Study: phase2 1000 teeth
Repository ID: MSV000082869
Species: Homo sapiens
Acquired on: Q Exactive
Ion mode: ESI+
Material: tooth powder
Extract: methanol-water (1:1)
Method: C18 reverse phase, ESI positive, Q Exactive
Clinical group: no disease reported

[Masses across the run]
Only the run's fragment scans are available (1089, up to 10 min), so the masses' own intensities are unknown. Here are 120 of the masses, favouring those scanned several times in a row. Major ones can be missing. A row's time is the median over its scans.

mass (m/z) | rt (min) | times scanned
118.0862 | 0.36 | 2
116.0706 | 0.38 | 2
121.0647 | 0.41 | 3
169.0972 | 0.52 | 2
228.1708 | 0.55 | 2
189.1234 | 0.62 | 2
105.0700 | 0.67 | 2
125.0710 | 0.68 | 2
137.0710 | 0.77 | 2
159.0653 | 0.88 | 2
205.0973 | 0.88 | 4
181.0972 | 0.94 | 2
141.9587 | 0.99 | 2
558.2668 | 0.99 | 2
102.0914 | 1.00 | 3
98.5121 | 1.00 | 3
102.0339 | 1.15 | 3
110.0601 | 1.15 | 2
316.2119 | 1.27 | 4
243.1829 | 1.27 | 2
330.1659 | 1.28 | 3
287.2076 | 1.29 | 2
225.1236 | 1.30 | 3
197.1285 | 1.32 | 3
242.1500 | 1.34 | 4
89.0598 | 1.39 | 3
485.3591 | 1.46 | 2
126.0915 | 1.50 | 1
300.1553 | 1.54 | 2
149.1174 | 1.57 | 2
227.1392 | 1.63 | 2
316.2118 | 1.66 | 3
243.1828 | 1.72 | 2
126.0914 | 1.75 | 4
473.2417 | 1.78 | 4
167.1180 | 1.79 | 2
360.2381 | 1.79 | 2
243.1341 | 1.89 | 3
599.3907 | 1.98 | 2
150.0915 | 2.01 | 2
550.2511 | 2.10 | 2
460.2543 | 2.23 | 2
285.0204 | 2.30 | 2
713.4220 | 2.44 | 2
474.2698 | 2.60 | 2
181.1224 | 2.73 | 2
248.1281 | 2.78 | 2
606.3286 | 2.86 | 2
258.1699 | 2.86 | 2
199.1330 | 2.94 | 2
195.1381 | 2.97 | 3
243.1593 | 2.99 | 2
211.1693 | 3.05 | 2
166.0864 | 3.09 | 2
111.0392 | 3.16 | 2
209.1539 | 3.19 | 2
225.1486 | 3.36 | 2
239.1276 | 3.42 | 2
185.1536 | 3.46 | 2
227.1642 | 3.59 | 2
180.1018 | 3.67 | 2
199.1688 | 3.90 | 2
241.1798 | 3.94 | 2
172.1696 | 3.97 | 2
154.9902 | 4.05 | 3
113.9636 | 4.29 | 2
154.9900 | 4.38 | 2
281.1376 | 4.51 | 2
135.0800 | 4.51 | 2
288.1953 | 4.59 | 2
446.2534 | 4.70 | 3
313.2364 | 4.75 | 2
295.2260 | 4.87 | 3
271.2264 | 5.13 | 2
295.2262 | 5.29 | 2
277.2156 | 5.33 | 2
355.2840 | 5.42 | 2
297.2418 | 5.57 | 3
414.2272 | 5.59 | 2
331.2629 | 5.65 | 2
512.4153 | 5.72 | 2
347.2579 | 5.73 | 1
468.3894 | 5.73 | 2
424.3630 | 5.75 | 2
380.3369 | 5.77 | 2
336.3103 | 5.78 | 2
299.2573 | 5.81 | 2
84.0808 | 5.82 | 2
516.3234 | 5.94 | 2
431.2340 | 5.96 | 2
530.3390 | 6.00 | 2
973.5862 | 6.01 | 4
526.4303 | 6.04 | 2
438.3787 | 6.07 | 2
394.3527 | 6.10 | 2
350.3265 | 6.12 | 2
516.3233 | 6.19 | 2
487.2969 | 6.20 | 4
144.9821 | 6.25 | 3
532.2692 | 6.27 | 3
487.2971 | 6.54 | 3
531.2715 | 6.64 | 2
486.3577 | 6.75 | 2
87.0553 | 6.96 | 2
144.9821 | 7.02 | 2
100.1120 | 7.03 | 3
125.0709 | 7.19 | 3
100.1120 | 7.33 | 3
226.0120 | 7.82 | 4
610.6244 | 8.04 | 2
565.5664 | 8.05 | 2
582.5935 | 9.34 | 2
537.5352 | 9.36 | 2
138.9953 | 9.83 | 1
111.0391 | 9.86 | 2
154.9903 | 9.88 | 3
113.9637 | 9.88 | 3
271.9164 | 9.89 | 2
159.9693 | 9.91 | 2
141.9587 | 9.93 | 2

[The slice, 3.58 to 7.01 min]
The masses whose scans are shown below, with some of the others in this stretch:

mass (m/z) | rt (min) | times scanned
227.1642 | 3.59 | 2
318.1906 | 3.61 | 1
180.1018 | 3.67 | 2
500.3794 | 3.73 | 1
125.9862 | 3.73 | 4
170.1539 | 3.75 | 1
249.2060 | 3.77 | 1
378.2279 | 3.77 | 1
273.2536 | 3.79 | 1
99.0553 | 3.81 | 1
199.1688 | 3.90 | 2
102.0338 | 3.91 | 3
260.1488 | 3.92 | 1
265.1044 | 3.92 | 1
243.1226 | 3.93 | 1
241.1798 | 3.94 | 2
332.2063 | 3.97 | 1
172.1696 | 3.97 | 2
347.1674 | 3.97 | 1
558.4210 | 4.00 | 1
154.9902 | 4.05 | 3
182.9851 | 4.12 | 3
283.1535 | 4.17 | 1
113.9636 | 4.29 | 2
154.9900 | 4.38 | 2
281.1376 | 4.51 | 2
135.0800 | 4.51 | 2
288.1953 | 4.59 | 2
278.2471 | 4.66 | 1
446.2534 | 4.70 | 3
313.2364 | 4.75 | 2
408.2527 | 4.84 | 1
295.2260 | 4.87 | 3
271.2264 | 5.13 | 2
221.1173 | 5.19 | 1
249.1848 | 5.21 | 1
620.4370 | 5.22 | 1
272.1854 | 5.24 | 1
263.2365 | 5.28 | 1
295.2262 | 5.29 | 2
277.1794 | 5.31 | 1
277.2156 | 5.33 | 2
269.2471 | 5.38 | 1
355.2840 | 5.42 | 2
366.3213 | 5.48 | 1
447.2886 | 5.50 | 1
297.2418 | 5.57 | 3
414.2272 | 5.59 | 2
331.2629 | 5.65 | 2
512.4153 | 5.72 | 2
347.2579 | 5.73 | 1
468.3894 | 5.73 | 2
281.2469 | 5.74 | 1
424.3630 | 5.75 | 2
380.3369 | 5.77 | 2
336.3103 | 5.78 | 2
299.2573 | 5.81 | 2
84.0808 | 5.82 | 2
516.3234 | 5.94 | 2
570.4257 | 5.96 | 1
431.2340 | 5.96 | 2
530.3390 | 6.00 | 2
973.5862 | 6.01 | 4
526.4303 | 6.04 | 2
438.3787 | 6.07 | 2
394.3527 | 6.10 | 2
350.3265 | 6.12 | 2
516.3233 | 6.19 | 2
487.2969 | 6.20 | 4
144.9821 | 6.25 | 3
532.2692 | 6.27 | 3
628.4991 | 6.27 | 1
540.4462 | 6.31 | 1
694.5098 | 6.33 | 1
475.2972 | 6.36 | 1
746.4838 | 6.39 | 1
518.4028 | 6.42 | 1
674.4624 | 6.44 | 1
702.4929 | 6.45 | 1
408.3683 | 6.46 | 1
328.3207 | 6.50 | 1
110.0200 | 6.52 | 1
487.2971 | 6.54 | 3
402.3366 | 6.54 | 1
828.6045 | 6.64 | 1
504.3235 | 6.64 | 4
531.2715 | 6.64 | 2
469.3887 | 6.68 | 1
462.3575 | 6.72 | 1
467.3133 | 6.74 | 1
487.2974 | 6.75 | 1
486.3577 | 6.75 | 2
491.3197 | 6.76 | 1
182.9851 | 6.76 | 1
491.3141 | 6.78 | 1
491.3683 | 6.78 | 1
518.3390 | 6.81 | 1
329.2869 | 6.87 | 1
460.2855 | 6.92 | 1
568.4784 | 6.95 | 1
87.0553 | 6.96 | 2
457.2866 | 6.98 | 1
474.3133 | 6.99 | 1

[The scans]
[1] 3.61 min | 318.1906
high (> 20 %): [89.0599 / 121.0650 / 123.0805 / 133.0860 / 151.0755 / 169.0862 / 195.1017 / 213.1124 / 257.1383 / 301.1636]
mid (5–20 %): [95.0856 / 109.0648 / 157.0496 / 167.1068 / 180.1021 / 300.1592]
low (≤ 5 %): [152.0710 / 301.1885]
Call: C15H28NO6+; most likely C15H24O6 as [M+NH4]+. No structure assigned. Estimated probability 0.85.
Fragment ions:
  89.0599 C4H9O2+
  95.0856 C7H11+
  109.0648 C7H9O+
  121.0650 C8H9O+
  123.0805 C8H11O+ (loss of C7H17NO5)
  133.0860 C6H13O3+ (loss of C9H15NO3)
  151.0755 C9H11O2+
  157.0496 C7H9O4+ (loss of C8H19NO2)
  167.1068 C10H15O2+ (loss of C5H13NO4)
  169.0862 C9H13O3+ (loss of C6H15NO3)
  213.1124 C11H17O4+ (loss of C4H11NO2)
  257.1383 C13H21O5+ (loss of C2H7NO)
  301.1636 C15H25O6+ (loss of NH3)

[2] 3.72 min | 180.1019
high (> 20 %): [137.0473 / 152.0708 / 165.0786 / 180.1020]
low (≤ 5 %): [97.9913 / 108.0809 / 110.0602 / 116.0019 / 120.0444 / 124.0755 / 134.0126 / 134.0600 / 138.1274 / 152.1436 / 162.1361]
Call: Tentatively ethyl 4-(methylamino)benzoate, CCOC(=O)c1ccc(NC)cc1 (C10H13NO2, [M+H]+). Estimated probability 0.54.
Possible structures for C10H13NO2 [M+H]+ (probability):
  ethyl 4-(methylamino)benzoate, CCOC(=O)c1ccc(NC)cc1, p=0.54
  other, p=0.46
Fragment ions:
  120.0444 C7H6NO+ (loss of C3H8O)
  137.0473 C7H7NO2+•
  152.0708 C8H10NO2+ (loss of C2H4)
  165.0786 C9H11NO2+•
  180.1020 C10H14NO2+ (precursor)

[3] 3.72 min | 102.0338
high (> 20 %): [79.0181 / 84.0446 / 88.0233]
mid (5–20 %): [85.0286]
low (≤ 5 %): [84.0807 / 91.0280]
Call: Tentative composition C7H4N+. This ion alone may not settle the call. Much of the strong signal is not assigned to this ion.

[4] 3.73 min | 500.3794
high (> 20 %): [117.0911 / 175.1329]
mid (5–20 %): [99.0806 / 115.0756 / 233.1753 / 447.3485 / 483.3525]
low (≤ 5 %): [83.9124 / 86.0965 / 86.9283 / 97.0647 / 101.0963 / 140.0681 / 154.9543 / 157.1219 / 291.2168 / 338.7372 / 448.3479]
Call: [M+NH4]+ of C24H50O9, probably PPG (8), CC(O)COC(C)COC(C)COC(C)COC(C)COC(C)COC(C)COC(C)CO. Estimated probability 0.77.
Possible structures for C24H50O9 [M+NH4]+ (probability):
  PPG (8), CC(O)COC(C)COC(C)COC(C)COC(C)COC(C)COC(C)COC(C)CO, p=0.77
  OCCCOCCCOCCCOCCCOCCCOCCCOCCCOCCCO, p=0.05
  CC(O)COC(C)COC(C)COC(C)COCC(C)OCC(C)OCC(C)OCC(C)O, p=0.04
  other, p=0.14
Fragment ions:
  99.0806 C6H11O+
  115.0756 C6H11O2+
  117.0911 C6H13O2+
  175.1329 C9H19O3+
  233.1753 C12H25O4+
  483.3525 C24H51O9+ (loss of NH3)

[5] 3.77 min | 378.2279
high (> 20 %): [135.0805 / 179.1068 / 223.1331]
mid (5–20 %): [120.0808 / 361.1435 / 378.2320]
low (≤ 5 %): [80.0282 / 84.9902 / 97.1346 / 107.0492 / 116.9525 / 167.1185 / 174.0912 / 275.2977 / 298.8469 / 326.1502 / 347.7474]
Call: [M+NH4]+ of C21H28O5, probably CC(C)(c1ccc(OCCO)cc1)c1ccc(OCCOCCO)cc1. Estimated probability 0.81.
Possible structures for C21H28O5 [M+NH4]+ (probability):
  CC(C)(c1ccc(OCCO)cc1)c1ccc(OCCOCCO)cc1, p=0.81
  other, p=0.19
Fragment ions:
  135.0805 C9H11O+
  179.1068 C11H15O2+ from *C(C)(C)c1ccc(OCCO)cc1
  223.1331 C13H19O3+ from *C(C)(C)c1ccc(OCCOCCO)cc1
  378.2320 C21H32NO5+ (precursor)

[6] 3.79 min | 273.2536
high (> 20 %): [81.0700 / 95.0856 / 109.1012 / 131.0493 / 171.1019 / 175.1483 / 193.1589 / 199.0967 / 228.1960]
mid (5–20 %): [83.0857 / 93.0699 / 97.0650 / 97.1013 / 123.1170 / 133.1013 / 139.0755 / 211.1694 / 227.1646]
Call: Mass differences fit C2H7N to 228.1960. Fragments with one fitting formula: 123.1170 C9H15+, 109.1012 C8H13+, 97.1013 C7H13+, 95.0856 C7H11+, 83.0857 C6H11+, 81.0700 C6H9+.

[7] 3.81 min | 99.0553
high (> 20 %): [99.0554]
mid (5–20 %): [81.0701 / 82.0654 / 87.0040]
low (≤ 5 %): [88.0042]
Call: Ion formula C4H7N2O+; adduct and structure open. This scan alone may not settle the call.

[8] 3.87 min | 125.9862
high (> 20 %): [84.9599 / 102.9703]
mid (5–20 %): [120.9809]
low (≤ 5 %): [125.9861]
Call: Likely calcium adduct ion: CaC3H4NO2+. Estimated probability 0.65.

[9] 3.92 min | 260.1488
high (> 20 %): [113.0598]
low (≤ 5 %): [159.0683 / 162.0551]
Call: Tentative composition C12H22NO5+. Estimated probability 0.81.
Fragment ions:
  113.0598 C6H9O2+ (loss of C6H13NO3)

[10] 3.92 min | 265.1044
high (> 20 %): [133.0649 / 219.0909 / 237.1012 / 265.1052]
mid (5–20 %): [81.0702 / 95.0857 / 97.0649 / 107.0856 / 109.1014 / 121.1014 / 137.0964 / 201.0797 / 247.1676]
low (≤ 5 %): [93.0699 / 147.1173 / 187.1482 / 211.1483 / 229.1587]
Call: Tentative composition C12H18NaO5+. This ion alone may not settle the call.

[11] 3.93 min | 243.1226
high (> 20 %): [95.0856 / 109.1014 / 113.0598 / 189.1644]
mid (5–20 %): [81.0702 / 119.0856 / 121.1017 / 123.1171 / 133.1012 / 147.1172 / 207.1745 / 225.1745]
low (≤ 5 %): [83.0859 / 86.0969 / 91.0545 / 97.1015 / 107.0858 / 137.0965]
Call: Tentative composition C12H19O5+. Estimated probability 0.83.
Fragment ions:
  81.0702 C6H9+ (loss of C6H10O5)
  83.0859 C6H11+ (loss of C6H8O5)
  91.0545 C7H7+ (loss of C5H12O5)
  95.0856 C7H11+ (loss of C5H8O5)
  97.1015 C7H13+ (loss of C5H6O5)
  107.0858 C8H11+ (loss of C4H8O5)
  109.1014 C8H13+ (loss of C4H6O5)
  113.0598 C6H9O2+ (loss of C6H10O3)
  119.0856 C9H11+ (loss of C3H8O5)
  121.1017 C9H13+ (loss of C3H6O5)
  123.1171 C9H15+ (loss of C3H4O5)
  133.1012 C10H13+ (loss of C2H6O5)
  137.0965 C9H13O+ (loss of C3H6O4)
  147.1172 C11H15+ (loss of CH4O5)

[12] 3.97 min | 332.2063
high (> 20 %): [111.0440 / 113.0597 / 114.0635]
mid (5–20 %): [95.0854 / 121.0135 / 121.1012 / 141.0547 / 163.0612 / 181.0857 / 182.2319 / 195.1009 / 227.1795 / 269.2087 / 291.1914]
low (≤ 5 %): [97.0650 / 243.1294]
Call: Tentative composition C16H30NO6+. This scan alone may not settle the call. Estimated probability 0.86.
Fragment ions:
  95.0854 C7H11+
  97.0650 C6H9O+
  111.0440 C6H7O2+
  113.0597 C6H9O2+
  121.0135 C3H5O5+
  121.1012 C9H13+
  141.0547 C7H9O3+ (loss of C9H21NO3)
  181.0857 C10H13O3+

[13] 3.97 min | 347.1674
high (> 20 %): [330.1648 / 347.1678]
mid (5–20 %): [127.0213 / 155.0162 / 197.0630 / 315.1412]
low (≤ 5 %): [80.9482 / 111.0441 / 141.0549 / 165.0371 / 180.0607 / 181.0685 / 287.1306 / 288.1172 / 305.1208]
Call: Formula candidates: C20H27O3S+, score 0.43. Mass differences fit CH4O to 315.1412.

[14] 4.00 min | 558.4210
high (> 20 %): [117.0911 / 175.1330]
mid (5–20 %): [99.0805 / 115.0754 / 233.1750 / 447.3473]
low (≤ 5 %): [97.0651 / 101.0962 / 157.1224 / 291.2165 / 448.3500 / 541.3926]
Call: Tentatively PPG (9), CC(O)COC(C)COC(C)COC(C)COC(C)COC(C)COC(C)COC(C)COC(C)CO (C27H56O10, [M+NH4]+). Estimated probability 0.67.
Possible structures for C27H56O10 [M+NH4]+ (probability):
  PPG (9), CC(O)COC(C)COC(C)COC(C)COC(C)COC(C)COC(C)COC(C)COC(C)CO, p=0.67
  other, p=0.33
Fragment ions:
  99.0805 C6H11O+
  101.0962 C6H13O+
  115.0754 C6H11O2+
  117.0911 C6H13O2+
  175.1330 C9H19O3+
  233.1750 C12H25O4+
  291.2165 C15H31O5+

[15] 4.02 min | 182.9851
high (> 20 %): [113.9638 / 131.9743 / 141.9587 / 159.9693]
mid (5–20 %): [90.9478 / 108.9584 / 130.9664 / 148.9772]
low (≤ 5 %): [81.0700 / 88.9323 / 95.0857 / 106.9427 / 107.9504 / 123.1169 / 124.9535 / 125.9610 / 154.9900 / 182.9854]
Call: Likely inorganic or metal-containing ion. Estimated probability 0.80.

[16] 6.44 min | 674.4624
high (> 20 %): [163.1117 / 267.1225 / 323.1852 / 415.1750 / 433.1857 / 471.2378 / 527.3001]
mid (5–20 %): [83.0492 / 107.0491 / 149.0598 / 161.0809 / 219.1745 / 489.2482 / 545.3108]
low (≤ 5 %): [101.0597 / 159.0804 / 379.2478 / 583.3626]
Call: [M+NH4]+ of C39H60O8, probably CC(C)(C)c1cc(CCC(=O)OCC(CO)(CO)COC(=O)CCc2cc(C(C)(C)C)c(O)c(C(C)(C)C)c2)cc(C(C)(C)C)c1O. Estimated probability 0.77. Likely class: Benzene and substituted derivatives.
Possible structures for C39H60O8 [M+NH4]+ (probability):
  CC(C)(C)c1cc(CCC(=O)OCC(CO)(CO)COC(=O)CCc2cc(C(C)(C)C)c(O)c(C(C)(C)C)c2)cc(C(C)(C)C)c1O, p=0.77
  other, p=0.23
Fragment ions:
  83.0492 C5H7O+
  101.0597 C5H9O2+
  107.0491 C7H7O+ hydroxybenzyl
  149.0598 C9H9O2+
  161.0809 C7H13O4+
  163.1117 C11H15O+
  219.1745 C15H23O+ from *Cc1cc(C(C)(C)C)c(O)c(C(C)(C)C)c1
  267.1225 C14H19O5+
  323.1852 C18H27O5+
  379.2478 C22H35O5+
  433.1857 C23H29O8+
  489.2482 C27H37O8+ (loss of C12H27N)
  545.3108 C31H45O8+ (loss of C8H19N)

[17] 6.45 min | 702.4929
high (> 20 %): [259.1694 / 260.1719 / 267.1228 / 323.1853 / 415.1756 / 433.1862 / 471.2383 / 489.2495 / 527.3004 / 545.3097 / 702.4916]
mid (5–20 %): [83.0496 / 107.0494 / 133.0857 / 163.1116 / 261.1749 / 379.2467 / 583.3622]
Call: [M+NH4]+ of C41H64O8; a weak lead is COCC(COC)(COC(=O)CCc1cc(C(C)(C)C)c(O)c(C(C)(C)C)c1)COC(=O)CCc1cc(C(C)(C)C)c(O)c(C(C)(C)C)c1 or something close to it. Estimated probability 0.51.
Fragment ions:
  83.0496 C5H7O+
  107.0494 C7H7O+
  163.1116 C11H15O+
  259.1694 C17H23O2+
  267.1228 C14H19O5+
  323.1853 C18H27O5+
  379.2467 C22H35O5+
  433.1862 C23H29O8+
  489.2495 C27H37O8+
  545.3097 C31H45O8+ (loss of C10H23N)
  702.4916 C41H68NO8+ (precursor)

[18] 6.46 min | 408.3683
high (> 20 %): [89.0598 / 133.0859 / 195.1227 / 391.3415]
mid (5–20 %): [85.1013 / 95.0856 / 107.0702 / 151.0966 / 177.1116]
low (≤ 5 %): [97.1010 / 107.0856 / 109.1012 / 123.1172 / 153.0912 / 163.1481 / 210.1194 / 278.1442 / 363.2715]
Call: [M+NH4]+ of C22H46O5; a weak lead is 2-[2-[2-(2-tetradecoxyethoxy)ethoxy]ethoxy]ethanol, CCCCCCCCCCCCCCOCCOCCOCCOCCO or something close to it. Estimated probability 0.68. Likely class: Organooxygen compounds.
Fragment ions:
  85.1013 C6H13+
  95.0856 C7H11+
  107.0702 C4H11O3+
  151.0966 C6H15O4+
  195.1227 C8H19O5+
  391.3415 C22H47O5+ (loss of NH3)

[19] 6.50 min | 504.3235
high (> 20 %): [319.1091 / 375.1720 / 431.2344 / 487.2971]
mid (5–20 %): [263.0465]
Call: Tentatively CC(C)(C)c1cc2c(c(C(C)(C)C)c1)OP(=O)(O)Oc1c(cc(C(C)(C)C)cc1C(C)(C)C)C2 (C29H43O4P, [M+NH4]+). Estimated probability 0.63.
Possible structures for C29H43O4P [M+NH4]+ (probability):
  CC(C)(C)c1cc2c(c(C(C)(C)C)c1)OP(=O)(O)Oc1c(cc(C(C)(C)C)cc1C(C)(C)C)C2, p=0.63
  other, p=0.37
Fragment ions:
  263.0465 C13H12O4P+
  319.1091 C17H20O4P+ (loss of C12H27N)
  375.1720 C21H28O4P+ (loss of C8H19N)
  431.2344 C25H36O4P+ (loss of C4H11N)
  487.2971 C29H44O4P+ (loss of NH3)

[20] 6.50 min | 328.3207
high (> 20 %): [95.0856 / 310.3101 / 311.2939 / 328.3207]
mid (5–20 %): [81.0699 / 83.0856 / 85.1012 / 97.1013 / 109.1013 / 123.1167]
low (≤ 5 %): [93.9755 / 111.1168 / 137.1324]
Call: Likely NAE 18:0, CCCCCCCCCCCCCCCCCC(=O)NCCO or a close isomer (C20H41NO2, [M+H]+). Estimated probability 0.82.
Fragment ions:
  81.0699 C6H9+
  83.0856 C6H11+
  85.1012 C6H13+
  95.0856 C7H11+
  97.1013 C7H13+
  109.1013 C8H13+
  123.1167 C9H15+
  310.3101 C20H40NO+ (loss of H2O)
  311.2939 C20H39O2+ (loss of NH3)
  328.3207 C20H42NO2+ (precursor)

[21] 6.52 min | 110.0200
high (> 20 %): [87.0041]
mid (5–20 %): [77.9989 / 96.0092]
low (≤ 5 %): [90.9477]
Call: Likely inorganic or metal-containing ion. Estimated probability 0.92.

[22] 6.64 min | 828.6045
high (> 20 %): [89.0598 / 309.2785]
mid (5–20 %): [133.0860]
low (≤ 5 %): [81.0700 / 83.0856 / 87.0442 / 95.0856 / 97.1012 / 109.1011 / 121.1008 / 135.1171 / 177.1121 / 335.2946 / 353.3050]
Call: [M+NH4]+ of C42H82O14; a weak lead is CCCCCCCCC=CCCCCCCCC(=O)OCCOCCOCCOCCOCCOCCOCCOCCOCCOCCOCCOCCO or something close to it. Estimated probability 0.68.
Fragment ions:
  89.0598 C4H9O2+
  133.0860 C6H13O3+
  309.2785 C20H37O2+

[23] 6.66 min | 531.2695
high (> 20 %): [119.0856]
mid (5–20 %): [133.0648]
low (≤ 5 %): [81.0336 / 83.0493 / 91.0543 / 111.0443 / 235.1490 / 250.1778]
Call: Tentative composition C31H40NaO6+. This ion alone may not settle the call. Estimated probability 0.53.
Fragment ions:
  119.0856 C9H11+
  133.0648 C9H9O+

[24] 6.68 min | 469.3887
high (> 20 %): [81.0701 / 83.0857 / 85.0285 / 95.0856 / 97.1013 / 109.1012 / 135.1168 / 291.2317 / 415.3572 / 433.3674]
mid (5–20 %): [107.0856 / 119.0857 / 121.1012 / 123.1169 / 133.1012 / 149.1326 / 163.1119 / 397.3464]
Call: Tentative composition C28H53O5+. Estimated probability 0.71.
Fragment ions:
  81.0701 C6H9+
  83.0857 C6H11+
  85.0285 C4H5O2+
  95.0856 C7H11+
  97.1013 C7H13+
  107.0856 C8H11+
  109.1012 C8H13+
  119.0857 C9H11+
  121.1012 C9H13+
  123.1169 C9H15+
  133.1012 C10H13+
  135.1168 C10H15+
  149.1326 C11H17+
  163.1119 C11H15O+
  397.3464 C28H45O+
  415.3572 C28H47O2+ (loss of 3 H2O)
  433.3674 C28H49O3+ (loss of 2 H2O)

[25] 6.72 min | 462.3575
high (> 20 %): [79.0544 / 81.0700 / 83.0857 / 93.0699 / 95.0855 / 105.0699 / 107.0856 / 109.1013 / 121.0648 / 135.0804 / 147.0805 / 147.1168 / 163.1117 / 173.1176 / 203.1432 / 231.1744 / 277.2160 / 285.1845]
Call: Formula candidates: C28H48NO4+, score 0.90. Top candidate: [M+H]+ of C28H47NO4. If C28H48NO4+: assigned product ions: 277.2160 C18H29O2+, 231.1744 C16H23O+, 203.1432 C14H19O+, 173.1176 C9H17O3+, 163.1117 C11H15O+, 147.1168 C11H15+, 147.0805 C10H11O+, 135.0804 C9H11O+, 121.0648 C8H9O+, 109.1013 C8H13+, 107.0856 C8H11+, 105.0699 C8H9+, 95.0855 C7H11+, 93.0699 C7H9+, 83.0857 C6H11+, 81.0700 C6H9+, 79.0544 C6H7+.

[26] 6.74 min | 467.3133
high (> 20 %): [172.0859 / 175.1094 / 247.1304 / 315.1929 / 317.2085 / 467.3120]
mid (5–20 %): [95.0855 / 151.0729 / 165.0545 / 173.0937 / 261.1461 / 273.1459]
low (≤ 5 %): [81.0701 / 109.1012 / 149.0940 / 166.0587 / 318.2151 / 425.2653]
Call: Ion formula C23H48O7P+; adduct and structure open. This scan alone may not settle the call.

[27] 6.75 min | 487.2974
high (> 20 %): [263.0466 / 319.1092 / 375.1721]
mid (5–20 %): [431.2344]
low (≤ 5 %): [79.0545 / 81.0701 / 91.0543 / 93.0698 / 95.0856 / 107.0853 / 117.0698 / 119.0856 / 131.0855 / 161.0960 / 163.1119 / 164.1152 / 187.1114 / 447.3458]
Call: Tentatively CC(C)(C)c1cc2c(c(C(C)(C)C)c1)OP(=O)(O)Oc1c(cc(C(C)(C)C)cc1C(C)(C)C)C2 (C29H43O4P, [M+H]+). Estimated probability 0.54.
Possible structures for C29H43O4P [M+H]+ (probability):
  CC(C)(C)c1cc2c(c(C(C)(C)C)c1)OP(=O)(O)Oc1c(cc(C(C)(C)C)cc1C(C)(C)C)C2, p=0.54
  CC(C)(C)c1ccc2c(C(C)(C)C)c1Cc1c(C(C)(C)C)ccc(c1C(C)(C)C)OP(=O)(O)O2, p=0.04
  COP1(=O)Oc2c(cc(C(C)(C)C)cc2C(C)(C)C)-c2cc(C(C)(C)C)cc(C(C)(C)C)c2O1, p=0.04
  CC(C)(C)c1cc2c(c(C(C)(C)C)c1)Cc1c(cc(C(C)(C)C)cc1C(C)(C)C)OP(=O)(O)O2, p=0.04
  other, p=0.34
Fragment ions:
  263.0466 C13H12O4P+
  319.1092 C17H20O4P+ (loss of C12H24)
  375.1721 C21H28O4P+ (loss of C8H16)
  431.2344 C25H36O4P+ (loss of C4H8)

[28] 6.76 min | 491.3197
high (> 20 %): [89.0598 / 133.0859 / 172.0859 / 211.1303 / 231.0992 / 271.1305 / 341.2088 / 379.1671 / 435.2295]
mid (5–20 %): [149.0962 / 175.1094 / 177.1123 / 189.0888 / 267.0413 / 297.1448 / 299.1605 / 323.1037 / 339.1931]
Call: Fragments with one fitting formula: 149.0962 C10H13O+, 133.0859 C6H13O3+, 89.0598 C4H9O2+. Often a marker: 133.0859 (polyethylene glycol unit), 89.0598 (polyethylene glycol unit); isomers are possible.

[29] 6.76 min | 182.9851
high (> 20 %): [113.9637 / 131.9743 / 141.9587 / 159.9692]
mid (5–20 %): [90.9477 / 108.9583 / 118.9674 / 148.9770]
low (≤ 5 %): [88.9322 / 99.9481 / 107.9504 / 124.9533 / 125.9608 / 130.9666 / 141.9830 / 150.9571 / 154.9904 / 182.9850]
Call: Likely inorganic or metal-containing ion. Estimated probability 0.80.

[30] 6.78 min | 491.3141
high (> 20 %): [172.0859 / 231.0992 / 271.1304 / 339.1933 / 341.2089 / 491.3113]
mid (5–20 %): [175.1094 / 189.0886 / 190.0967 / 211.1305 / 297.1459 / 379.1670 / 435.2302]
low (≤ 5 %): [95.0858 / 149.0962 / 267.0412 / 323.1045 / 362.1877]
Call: Tentative composition C30H44NaO4+. This ion alone may not settle the call. Estimated probability 0.83.
Fragment ions:
  172.0859 C10H13NaO+•
  175.1094 C10H16NaO+
  189.0886 C10H14NaO2+
  211.1305 C10H20NaO3+
  231.0992 C12H16NaO3+
  271.1304 C15H20NaO3+
  297.1459 C17H22NaO3+ (loss of C13H22O)
  339.1933 C20H28NaO3+ (loss of C10H16O)
  341.2089 C20H30NaO3+ (loss of C10H14O)
  491.3113 C30H44NaO4+ (precursor)

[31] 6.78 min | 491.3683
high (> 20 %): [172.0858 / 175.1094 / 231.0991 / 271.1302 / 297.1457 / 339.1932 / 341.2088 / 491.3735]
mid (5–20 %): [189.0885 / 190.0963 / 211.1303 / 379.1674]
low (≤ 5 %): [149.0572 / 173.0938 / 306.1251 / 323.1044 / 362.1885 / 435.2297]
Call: Tentative composition C28H52NaO5+.

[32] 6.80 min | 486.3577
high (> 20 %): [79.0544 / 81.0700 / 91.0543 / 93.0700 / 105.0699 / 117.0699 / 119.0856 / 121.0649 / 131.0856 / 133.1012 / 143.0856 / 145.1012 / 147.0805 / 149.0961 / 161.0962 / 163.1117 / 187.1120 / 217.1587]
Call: Tentative composition C30H48NO4+. Estimated probability 0.74.
Fragment ions:
  79.0544 C6H7+
  81.0700 C6H9+
  91.0543 C7H7+
  93.0700 C7H9+
  105.0699 C8H9+
  117.0699 C9H9+
  119.0856 C9H11+
  121.0649 C8H9O+
  131.0856 C10H11+
  133.1012 C10H13+
  143.0856 C11H11+
  145.1012 C11H13+
  147.0805 C10H11O+
  149.0961 C10H13O+
  161.0962 C11H13O+
  163.1117 C11H15O+
  187.1120 C13H15O+
  217.1587 C15H21O+

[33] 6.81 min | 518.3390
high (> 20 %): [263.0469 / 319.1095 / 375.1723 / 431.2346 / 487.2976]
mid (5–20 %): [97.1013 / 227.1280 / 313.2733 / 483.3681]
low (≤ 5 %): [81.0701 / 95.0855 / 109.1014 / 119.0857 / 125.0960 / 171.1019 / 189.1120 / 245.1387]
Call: Formula candidates: C30H49NO4P+, score 0.38. Mass differences fit CH5N to 487.2976. Fragments with one fitting formula: 97.1013 C7H13+.

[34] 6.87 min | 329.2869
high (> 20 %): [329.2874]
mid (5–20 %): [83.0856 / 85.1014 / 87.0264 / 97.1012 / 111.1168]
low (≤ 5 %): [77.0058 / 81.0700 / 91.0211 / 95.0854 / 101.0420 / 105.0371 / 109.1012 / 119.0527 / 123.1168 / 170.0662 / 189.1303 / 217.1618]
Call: C20H41OS+; most likely C20H40OS as [M+H]+. No structure assigned. Estimated probability 0.74.
Fragment ions:
  77.0058 C2H5OS+
  81.0700 C6H9+
  83.0856 C6H11+
  85.1014 C6H13+
  87.0264 C4H7S+
  91.0211 C3H7OS+
  95.0854 C7H11+
  97.1012 C7H13+
  101.0420 C5H9S+
  105.0371 C4H9OS+
  109.1012 C8H13+
  111.1168 C8H15+
  119.0527 C5H11OS+
  123.1168 C9H15+
  189.1303 C10H21OS+ (loss of C10H20)
  217.1618 C12H25OS+ (loss of C8H16)
  329.2874 C20H41OS+ (precursor)

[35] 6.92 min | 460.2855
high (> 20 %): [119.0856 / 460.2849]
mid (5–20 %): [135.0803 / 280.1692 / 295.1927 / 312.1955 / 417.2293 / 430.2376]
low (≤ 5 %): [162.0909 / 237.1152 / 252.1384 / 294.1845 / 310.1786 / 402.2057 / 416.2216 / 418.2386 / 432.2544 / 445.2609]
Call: Tentative composition C30H38NO3+. This scan alone may not settle the call. Estimated probability 0.54.
Fragment ions:
  119.0856 C9H11+
  135.0803 C9H11O+
  162.0909 C10H12NO+
  252.1384 C17H18NO+
  280.1692 C19H22NO+ (loss of C11H16O2)
  294.1845 C20H24NO+ (loss of C10H14O2)
  295.1927 C20H25NO+•
  312.1955 C20H26NO2+ (loss of C10H12O)
  402.2057 C26H28NO3+ (loss of C4H10)
  416.2216 C27H30NO3+ (loss of C3H8)
  417.2293 C27H31NO3+•
  418.2386 C27H32NO3+ (loss of C3H6)
  430.2376 C28H32NO3+ (loss of C2H6)
  432.2544 C28H34NO3+ (loss of C2H4)
  445.2609 C29H35NO3+•
  460.2849 C30H38NO3+ (precursor)

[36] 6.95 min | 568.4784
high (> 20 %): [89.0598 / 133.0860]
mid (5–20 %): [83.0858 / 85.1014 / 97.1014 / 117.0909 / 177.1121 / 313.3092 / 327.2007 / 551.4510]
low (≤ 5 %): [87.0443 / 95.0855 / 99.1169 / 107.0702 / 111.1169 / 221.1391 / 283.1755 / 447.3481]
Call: [M+NH4]+ of C30H62O8; a weak lead is CCCCCCCCCCCCCCCCOCCOCCOCCOCCOCCOCCOCCO or something close to it. Estimated probability 0.70.
Fragment ions:
  83.0858 C6H11+
  85.1014 C6H13+
  97.1014 C7H13+
  117.0909 C6H13O2+
  327.2007 C14H31O8+
  551.4510 C30H63O8+ (loss of NH3)

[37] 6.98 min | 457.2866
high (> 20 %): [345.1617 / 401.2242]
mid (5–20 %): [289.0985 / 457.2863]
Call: C28H42O3P+; most likely C28H41O3P as [M+H]+. No structure assigned. Estimated probability 0.71.
Possible structures for C28H41O3P [M+H]+ (probability):
  CC(C)(C)c1cc(C(C)(C)C)c2op(O)oc3c(C(C)(C)C)cc(C(C)(C)C)cc3c2c1, p=0.27
  other, p=0.73
Fragment ions:
  289.0985 C16H18O3P+ (loss of C12H24)
  345.1617 C20H26O3P+ (loss of C8H16)
  401.2242 C24H34O3P+ (loss of C4H8)
  457.2863 C28H42O3P+ (precursor)

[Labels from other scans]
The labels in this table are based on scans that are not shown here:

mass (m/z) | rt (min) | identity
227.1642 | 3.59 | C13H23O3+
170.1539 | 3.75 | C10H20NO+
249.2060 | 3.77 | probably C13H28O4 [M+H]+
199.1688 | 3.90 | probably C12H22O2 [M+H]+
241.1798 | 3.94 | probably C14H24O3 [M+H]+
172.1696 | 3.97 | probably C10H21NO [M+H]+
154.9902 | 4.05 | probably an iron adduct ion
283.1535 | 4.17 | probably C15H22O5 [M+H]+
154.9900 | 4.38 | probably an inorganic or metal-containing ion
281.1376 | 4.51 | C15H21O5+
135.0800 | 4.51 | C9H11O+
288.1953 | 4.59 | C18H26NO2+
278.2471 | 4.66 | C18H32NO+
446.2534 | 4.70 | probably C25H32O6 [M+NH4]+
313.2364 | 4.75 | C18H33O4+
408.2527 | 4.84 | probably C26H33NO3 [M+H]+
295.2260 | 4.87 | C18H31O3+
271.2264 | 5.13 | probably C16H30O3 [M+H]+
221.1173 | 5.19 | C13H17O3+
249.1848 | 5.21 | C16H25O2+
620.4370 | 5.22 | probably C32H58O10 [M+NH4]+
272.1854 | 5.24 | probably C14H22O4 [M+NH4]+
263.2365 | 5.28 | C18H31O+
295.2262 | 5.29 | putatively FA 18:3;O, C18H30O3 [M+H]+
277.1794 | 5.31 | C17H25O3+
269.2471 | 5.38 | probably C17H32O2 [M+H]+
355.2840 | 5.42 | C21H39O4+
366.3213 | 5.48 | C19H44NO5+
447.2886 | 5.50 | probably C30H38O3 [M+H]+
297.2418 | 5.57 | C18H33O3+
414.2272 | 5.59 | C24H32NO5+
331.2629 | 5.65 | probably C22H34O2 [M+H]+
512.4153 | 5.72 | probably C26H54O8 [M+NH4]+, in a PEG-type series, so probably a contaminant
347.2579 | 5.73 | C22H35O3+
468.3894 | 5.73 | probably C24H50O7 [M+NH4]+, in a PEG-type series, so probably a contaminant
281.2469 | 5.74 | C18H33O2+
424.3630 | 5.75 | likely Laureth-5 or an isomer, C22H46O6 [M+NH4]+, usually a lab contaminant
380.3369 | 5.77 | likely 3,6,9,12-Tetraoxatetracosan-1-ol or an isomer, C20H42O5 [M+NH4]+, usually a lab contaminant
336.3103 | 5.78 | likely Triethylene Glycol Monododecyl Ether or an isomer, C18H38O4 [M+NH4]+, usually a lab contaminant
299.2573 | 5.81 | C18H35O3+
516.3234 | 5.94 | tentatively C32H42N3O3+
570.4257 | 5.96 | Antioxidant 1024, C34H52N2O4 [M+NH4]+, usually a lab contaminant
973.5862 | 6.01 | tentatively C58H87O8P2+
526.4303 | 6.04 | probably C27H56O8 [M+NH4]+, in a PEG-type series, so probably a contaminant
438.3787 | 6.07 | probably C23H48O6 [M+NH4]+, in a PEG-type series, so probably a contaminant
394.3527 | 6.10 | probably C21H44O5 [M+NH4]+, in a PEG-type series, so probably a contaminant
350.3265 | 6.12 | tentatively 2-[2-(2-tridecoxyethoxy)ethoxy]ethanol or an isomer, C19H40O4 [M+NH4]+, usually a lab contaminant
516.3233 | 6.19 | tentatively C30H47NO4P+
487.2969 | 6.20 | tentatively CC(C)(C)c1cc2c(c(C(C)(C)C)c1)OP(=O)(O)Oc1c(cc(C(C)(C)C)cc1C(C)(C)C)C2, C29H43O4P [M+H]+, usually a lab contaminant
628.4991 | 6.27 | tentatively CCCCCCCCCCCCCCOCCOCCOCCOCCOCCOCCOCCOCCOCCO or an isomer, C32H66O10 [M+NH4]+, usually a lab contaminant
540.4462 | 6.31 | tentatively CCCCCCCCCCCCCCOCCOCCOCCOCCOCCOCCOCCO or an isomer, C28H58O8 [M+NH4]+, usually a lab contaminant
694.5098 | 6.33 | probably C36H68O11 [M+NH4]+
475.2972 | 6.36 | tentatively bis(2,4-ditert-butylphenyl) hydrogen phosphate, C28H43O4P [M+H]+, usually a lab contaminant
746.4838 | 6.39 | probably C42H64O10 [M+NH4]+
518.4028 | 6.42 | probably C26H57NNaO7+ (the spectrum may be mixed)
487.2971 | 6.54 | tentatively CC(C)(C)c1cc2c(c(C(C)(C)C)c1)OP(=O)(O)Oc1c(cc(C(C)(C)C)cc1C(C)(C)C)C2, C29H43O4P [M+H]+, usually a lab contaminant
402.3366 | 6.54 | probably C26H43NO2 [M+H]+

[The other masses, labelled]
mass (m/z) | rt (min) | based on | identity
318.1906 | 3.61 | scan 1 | probably C15H24O6 [M+NH4]+
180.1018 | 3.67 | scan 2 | tentatively ethyl 4-(methylamino)benzoate, C10H13NO2 [M+H]+
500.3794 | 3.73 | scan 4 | likely PPG (8), C24H50O9 [M+NH4]+, usually a lab contaminant
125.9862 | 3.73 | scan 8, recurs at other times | probably a calcium adduct ion (perhaps background, or a peak's tail)
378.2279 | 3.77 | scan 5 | likely CC(C)(c1ccc(OCCO)cc1)c1ccc(OCCOCCO)cc1, C21H28O5 [M+NH4]+, usually a lab contaminant
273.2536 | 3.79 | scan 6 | unlabelled
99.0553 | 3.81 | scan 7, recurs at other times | probably C4H7N2O+ (perhaps background, or a peak's tail)
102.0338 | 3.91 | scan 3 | tentatively C7H4N+ (the spectrum may be mixed)
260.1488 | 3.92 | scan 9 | tentatively C12H22NO5+
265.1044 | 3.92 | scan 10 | tentatively C12H18NaO5+
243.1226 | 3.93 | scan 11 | tentatively C12H19O5+
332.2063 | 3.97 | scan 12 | tentatively C16H30NO6+
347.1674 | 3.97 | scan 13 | unlabelled
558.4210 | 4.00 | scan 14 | tentatively PPG (9), C27H56O10 [M+NH4]+, usually a lab contaminant
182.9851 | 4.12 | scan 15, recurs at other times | probably an inorganic or metal-containing ion (perhaps background, or a peak's tail)
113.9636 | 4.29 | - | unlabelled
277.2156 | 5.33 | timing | probably [M+H-H2O]+ of the molecule that gives 295.2262 (putatively FA 18:3;O)
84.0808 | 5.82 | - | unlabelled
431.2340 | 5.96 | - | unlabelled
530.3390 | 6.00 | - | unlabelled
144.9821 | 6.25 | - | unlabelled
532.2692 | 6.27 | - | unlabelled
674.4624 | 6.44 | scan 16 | likely CC(C)(C)c1cc(CCC(=O)OCC(CO)(CO)COC(=O)CCc2cc(C(C)(C)C)c(O)c(C(C)(C)C)c2)cc(C(C)(C)C)c1O, C39H60O8 [M+NH4]+, usually a lab contaminant
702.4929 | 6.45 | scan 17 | tentatively COCC(COC)(COC(=O)CCc1cc(C(C)(C)C)c(O)c(C(C)(C)C)c1)COC(=O)CCc1cc(C(C)(C)C)c(O)c(C(C)(C)C)c1 or an isomer, C41H64O8 [M+NH4]+, usually a lab contaminant
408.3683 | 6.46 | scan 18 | tentatively 2-[2-[2-(2-tetradecoxyethoxy)ethoxy]ethoxy]ethanol or an isomer, C22H46O5 [M+NH4]+, usually a lab contaminant
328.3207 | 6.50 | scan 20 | likely NAE 18:0 or an isomer, C20H41NO2 [M+H]+
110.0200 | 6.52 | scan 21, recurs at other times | probably an inorganic or metal-containing ion (perhaps background, or a peak's tail)
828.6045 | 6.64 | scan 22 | tentatively CCCCCCCCC=CCCCCCCCC(=O)OCCOCCOCCOCCOCCOCCOCCOCCOCCOCCOCCOCCO or an isomer, C42H82O14 [M+NH4]+, usually a lab contaminant
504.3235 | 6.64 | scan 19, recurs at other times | tentatively CC(C)(C)c1cc2c(c(C(C)(C)C)c1)OP(=O)(O)Oc1c(cc(C(C)(C)C)cc1C(C)(C)C)C2, C29H43O4P [M+NH4]+, usually a lab contaminant (perhaps background, or a peak's tail)
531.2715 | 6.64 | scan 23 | tentatively C31H40NaO6+
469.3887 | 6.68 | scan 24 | tentatively C28H53O5+
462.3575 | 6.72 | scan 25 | unlabelled
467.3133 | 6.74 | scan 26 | probably C23H48O7P+
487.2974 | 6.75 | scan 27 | tentatively CC(C)(C)c1cc2c(c(C(C)(C)C)c1)OP(=O)(O)Oc1c(cc(C(C)(C)C)cc1C(C)(C)C)C2, C29H43O4P [M+H]+, usually a lab contaminant
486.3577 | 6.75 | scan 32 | tentatively C30H48NO4+
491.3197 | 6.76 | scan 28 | unlabelled
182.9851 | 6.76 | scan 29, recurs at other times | probably an inorganic or metal-containing ion (perhaps background, or a peak's tail)
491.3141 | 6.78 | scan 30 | tentatively C30H44NaO4+
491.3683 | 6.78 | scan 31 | tentatively C28H52NaO5+
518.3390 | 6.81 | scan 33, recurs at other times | unlabelled (perhaps background, or a peak's tail)
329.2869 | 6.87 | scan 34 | probably C20H40OS [M+H]+
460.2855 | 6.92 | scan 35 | tentatively C30H38NO3+
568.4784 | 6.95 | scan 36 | tentatively CCCCCCCCCCCCCCCCOCCOCCOCCOCCOCCOCCOCCO or an isomer, C30H62O8 [M+NH4]+, usually a lab contaminant
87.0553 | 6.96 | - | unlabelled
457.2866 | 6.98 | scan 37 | probably C28H41O3P [M+H]+
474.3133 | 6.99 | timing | probably [M+NH4]+ of the molecule that gives 457.2866 (C28H41O3P)

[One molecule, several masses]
- At 5.29 min, 2 masses probably come from one molecule, putatively FA 18:3;O (C18H30O3): 295.2262 [M+H]+ and 277.2156 [M+H-H2O]+.
- At 6.98 min, 2 masses probably come from one molecule, C28H41O3P: 457.2866 [M+H]+ and 474.3133 [M+NH4]+.